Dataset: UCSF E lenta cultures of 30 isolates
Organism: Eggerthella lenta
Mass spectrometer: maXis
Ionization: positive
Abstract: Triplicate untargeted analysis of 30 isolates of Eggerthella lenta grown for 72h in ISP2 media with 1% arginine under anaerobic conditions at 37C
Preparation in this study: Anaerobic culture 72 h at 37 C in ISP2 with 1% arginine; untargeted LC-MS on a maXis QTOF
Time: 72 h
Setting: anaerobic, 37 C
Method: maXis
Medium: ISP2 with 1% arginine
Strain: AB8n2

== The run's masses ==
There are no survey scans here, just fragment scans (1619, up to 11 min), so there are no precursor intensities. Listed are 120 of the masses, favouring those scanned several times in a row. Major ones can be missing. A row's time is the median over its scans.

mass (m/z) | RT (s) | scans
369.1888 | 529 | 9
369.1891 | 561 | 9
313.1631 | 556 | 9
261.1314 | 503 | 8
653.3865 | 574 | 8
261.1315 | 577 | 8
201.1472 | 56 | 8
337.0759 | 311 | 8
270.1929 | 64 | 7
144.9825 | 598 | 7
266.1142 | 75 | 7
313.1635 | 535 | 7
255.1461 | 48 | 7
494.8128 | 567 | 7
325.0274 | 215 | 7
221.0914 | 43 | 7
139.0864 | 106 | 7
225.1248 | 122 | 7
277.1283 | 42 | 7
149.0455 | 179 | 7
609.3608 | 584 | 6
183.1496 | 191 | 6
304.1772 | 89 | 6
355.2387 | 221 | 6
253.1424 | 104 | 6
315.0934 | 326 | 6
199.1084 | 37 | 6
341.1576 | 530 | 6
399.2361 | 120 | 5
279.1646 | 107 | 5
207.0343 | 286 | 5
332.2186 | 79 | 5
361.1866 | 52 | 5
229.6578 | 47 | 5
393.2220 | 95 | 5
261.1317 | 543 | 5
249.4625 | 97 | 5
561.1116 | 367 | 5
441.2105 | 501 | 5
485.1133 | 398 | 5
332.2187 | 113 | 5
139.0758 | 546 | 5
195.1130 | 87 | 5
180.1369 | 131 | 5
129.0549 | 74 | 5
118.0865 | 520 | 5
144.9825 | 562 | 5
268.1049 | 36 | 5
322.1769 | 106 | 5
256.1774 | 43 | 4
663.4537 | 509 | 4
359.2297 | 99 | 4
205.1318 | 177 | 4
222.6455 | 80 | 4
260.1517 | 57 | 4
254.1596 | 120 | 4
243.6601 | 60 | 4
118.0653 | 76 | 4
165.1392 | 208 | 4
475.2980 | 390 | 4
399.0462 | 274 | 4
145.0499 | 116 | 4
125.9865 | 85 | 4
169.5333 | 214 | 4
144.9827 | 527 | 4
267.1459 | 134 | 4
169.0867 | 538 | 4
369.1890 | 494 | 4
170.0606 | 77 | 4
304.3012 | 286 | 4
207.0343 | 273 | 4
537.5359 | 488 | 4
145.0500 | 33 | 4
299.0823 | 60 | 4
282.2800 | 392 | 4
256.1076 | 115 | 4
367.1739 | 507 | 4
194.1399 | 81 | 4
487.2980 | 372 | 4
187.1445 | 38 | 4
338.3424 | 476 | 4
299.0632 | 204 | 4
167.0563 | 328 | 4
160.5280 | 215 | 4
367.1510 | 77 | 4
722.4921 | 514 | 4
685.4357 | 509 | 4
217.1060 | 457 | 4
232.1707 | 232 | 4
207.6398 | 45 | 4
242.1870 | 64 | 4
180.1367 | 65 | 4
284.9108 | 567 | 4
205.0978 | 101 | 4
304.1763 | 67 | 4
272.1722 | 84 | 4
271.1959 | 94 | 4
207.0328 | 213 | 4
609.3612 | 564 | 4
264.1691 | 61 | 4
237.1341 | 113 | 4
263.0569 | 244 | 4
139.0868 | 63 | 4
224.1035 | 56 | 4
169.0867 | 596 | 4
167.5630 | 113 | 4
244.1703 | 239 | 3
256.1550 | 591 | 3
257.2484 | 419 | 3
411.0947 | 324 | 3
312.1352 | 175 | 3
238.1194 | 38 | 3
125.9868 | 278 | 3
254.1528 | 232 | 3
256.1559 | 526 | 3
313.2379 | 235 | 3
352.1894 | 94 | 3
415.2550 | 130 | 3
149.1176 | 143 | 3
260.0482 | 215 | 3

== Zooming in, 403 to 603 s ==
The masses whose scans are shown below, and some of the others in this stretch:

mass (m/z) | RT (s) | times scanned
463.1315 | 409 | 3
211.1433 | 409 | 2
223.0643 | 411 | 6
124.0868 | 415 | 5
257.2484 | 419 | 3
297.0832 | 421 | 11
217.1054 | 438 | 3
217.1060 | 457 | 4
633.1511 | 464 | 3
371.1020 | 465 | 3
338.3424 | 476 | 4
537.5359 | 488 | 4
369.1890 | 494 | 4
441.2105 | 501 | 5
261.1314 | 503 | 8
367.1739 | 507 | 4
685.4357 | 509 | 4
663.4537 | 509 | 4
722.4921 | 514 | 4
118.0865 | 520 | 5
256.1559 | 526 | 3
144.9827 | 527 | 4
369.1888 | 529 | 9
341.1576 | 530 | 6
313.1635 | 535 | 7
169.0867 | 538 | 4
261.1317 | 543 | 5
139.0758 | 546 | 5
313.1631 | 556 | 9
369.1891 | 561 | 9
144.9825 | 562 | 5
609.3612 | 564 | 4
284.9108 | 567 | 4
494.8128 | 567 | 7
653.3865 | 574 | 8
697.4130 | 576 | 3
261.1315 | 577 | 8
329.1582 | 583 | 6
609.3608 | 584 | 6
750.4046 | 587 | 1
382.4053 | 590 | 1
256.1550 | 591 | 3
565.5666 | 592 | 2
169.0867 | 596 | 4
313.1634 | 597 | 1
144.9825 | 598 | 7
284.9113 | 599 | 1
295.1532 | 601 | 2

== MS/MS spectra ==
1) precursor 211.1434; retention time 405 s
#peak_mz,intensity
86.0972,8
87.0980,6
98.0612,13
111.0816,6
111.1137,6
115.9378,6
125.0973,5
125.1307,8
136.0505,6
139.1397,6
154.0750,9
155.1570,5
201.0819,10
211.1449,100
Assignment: Ion formula probably C11H19N2O2+. This scan alone may not settle the call.

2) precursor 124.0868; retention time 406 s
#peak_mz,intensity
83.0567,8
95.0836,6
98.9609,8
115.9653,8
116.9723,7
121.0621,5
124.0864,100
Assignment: Ion formula C6H10N3+; adduct and structure open. This scan alone may not settle the call.

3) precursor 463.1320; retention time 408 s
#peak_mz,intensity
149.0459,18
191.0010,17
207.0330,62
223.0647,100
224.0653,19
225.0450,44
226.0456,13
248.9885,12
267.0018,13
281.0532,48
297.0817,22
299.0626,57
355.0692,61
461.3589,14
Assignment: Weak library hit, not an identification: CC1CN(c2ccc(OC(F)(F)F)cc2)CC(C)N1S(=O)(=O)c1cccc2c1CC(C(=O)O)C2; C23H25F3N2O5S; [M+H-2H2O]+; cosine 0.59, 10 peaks.

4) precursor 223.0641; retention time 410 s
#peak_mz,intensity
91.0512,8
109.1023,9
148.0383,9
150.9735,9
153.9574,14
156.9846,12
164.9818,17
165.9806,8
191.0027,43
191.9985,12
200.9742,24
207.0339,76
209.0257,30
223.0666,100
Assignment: Unknown.

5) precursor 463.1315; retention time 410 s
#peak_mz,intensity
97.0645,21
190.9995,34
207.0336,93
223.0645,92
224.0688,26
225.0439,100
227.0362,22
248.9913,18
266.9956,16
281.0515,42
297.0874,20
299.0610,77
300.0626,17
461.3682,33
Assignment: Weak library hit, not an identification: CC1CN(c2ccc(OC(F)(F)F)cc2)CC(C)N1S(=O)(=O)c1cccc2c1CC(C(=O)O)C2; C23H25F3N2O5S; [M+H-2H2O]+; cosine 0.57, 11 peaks.

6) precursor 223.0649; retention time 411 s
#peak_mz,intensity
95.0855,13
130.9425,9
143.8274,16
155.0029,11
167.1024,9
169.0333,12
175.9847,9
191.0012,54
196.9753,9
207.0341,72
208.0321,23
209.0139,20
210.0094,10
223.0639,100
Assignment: Neutral losses: 3 H2O to 169.0333, C5H8 to 155.0029. Fragments with one fitting formula: 95.0855 C7H11+.

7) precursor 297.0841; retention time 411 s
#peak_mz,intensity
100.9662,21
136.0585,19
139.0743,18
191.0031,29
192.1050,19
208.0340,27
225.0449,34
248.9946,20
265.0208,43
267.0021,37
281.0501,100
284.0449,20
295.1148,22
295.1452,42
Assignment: Likely siloxane background ion. Confidence 0.55.

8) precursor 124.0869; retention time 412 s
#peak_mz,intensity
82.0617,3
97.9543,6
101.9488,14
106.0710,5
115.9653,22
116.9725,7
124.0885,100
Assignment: Ion formula probably C6H10N3+. This scan alone may not settle the call.

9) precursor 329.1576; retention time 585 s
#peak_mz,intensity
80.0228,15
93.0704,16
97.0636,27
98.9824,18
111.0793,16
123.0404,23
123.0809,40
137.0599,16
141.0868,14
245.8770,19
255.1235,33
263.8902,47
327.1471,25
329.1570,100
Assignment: Fragments with one fitting formula: 123.0809 C8H11O+, 93.0704 C7H9+.

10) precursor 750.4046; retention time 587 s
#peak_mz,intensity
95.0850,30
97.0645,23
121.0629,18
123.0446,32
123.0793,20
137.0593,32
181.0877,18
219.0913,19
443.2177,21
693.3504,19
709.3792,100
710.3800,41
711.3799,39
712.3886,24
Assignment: Fragments with one fitting formula: 123.0446 C7H7O2+, 95.0850 C7H11+.

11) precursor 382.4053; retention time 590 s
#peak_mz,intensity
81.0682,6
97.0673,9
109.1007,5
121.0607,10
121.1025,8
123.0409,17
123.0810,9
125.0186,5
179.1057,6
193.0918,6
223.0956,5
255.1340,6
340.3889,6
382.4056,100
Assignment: Fragments with one fitting formula: 123.0810 C8H11O+, 109.1007 C8H13+.

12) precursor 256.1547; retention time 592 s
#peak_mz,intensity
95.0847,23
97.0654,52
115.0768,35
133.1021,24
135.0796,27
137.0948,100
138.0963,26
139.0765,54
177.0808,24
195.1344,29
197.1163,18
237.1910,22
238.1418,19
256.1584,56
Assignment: Fragments with one fitting formula: 139.0765 C8H11O2+, 133.1021 C10H13+, 97.0654 C6H9O+.

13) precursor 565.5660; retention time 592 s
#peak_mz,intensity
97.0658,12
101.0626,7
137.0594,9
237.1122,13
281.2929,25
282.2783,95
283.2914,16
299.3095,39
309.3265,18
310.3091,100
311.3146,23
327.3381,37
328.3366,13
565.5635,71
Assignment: [M+H]+ of C36H72N2O2; a weak lead is N-[2-(hexadecanoylamino)ethyl]octadecanamide, CCCCCCCCCCCCCCCCCC(=O)NCCNC(=O)CCCCCCCCCCCCCCC or something close to it. This scan alone may not settle the call. Confidence 0.69.
Peaks: m/z 565.5635 C36H73N2O2+ precursor | m/z 327.3381 C20H43N2O+ | m/z 310.3091 C20H40NO+ | m/z 309.3265 C20H41N2+ | m/z 282.2783 C18H36NO+ | m/z 137.0594 C8H9O2+ | m/z 97.0658 C6H9O+

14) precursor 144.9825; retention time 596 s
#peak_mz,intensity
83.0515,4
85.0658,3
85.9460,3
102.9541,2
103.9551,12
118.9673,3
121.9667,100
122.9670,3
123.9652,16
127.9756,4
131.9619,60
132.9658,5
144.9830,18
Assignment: Likely inorganic or metal-containing ion. Confidence 0.80.

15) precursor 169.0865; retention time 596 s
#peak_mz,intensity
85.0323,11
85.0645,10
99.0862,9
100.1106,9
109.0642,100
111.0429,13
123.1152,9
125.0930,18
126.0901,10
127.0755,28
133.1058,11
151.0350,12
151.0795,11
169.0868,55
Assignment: Ion C9H13O3+, likely [M+H]+ of C9H12O3; structure open. Confidence 0.72.
Peaks: m/z 169.0868 C9H13O3+ precursor | m/z 127.0755 C7H11O2+ | m/z 109.0642 C7H9O+ | m/z 85.0645 C5H9O+
Structure candidates for C9H12O3 [M+H]+, most likely first: (2,5-dimethylideneoxan-4-yl) acetate, C=C1CC(OC(C)=O)C(=C)CO1, p=9% | (5-methyl-3-oxocyclohexen-1-yl) acetate, CC(=O)OC1=CC(=O)CC(C)C1, p=9% | (2,3-dimethyl-4-oxocyclopent-2-en-1-yl) acetate, CC(=O)OC1CC(=O)C(C)=C1C, p=8% | something else, p=74%

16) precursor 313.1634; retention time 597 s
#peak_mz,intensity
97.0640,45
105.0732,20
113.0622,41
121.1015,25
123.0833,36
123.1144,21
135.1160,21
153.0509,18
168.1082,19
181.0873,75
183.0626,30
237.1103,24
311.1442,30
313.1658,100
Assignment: Ion formula probably C16H25O6+. This scan alone may not settle the call. Much of the strong signal is not assigned to this ion.

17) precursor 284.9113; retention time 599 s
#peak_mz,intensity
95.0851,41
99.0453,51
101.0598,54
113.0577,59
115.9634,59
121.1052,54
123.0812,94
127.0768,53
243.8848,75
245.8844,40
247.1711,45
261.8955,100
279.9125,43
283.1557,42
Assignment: Not annotated.

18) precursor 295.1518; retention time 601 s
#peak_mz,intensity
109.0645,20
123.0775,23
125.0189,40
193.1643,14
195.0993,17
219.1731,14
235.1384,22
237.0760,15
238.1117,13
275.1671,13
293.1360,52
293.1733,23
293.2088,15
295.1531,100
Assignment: Likely inorganic or metal-containing ion. This scan alone may not settle the call. Confidence 0.78.

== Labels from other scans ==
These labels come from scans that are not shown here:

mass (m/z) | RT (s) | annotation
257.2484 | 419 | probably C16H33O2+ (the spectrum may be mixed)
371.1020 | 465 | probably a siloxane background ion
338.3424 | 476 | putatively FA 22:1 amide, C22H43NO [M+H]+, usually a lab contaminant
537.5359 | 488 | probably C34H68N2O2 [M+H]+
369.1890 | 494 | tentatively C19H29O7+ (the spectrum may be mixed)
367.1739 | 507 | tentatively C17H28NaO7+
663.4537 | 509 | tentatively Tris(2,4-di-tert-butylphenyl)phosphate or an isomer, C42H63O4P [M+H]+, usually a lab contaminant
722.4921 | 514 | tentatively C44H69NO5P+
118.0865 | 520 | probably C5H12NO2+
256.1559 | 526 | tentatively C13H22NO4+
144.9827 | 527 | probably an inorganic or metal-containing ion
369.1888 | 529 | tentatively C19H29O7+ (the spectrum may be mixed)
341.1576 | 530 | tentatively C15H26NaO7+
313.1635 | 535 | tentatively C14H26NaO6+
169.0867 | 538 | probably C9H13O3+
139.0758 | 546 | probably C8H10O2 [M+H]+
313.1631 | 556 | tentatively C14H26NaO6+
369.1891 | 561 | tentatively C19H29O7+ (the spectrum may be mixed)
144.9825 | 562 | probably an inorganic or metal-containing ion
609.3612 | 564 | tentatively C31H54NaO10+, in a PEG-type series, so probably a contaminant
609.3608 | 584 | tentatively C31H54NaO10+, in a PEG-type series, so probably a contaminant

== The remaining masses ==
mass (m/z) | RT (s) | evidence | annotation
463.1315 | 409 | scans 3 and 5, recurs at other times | unassigned (perhaps background, or a peak's tail)
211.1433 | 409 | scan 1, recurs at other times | tentatively C11H19N2O2+ (perhaps background, or a peak's tail)
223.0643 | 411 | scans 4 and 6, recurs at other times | unassigned (perhaps background, or a peak's tail)
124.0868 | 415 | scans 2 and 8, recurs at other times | probably C6H10N3+ (perhaps background, or a peak's tail)
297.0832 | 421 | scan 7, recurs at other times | probably a siloxane background ion (perhaps background, or a peak's tail)
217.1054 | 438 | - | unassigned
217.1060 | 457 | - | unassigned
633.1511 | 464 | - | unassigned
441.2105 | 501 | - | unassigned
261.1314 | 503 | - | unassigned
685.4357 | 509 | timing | probably [M+Na]+ of the molecule that gives 663.4537 (tentatively Tris(2,4-di-tert-butylphenyl)phosphate or an isomer), usually a lab contaminant
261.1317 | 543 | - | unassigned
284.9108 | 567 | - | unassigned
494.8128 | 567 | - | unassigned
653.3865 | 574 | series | probably an ethoxylated polymer, one of a series with steps of C2H4O
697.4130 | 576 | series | probably an ethoxylated polymer, one of a series with steps of C2H4O
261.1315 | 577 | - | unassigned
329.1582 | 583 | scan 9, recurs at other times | unassigned (perhaps background, or a peak's tail)
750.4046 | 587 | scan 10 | unassigned
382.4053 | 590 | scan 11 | unassigned
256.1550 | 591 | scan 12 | unassigned
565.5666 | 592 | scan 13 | tentatively N-[2-(hexadecanoylamino)ethyl]octadecanamide or an isomer, C36H72N2O2 [M+H]+, usually a lab contaminant
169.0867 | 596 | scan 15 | probably C9H12O3 [M+H]+
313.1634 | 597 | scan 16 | tentatively C16H25O6+ (the spectrum may be mixed)
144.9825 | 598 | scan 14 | probably an inorganic or metal-containing ion
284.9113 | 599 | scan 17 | unassigned
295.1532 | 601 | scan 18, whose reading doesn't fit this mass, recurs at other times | unassigned (perhaps background, or a peak's tail)

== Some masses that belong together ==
- At 509 s, 2 masses probably come from one molecule, tentatively Tris(2,4-di-tert-butylphenyl)phosphate or an isomer (C42H63O4P), usually a lab contaminant: 663.4537 [M+H]+ and 685.4357 [M+Na]+.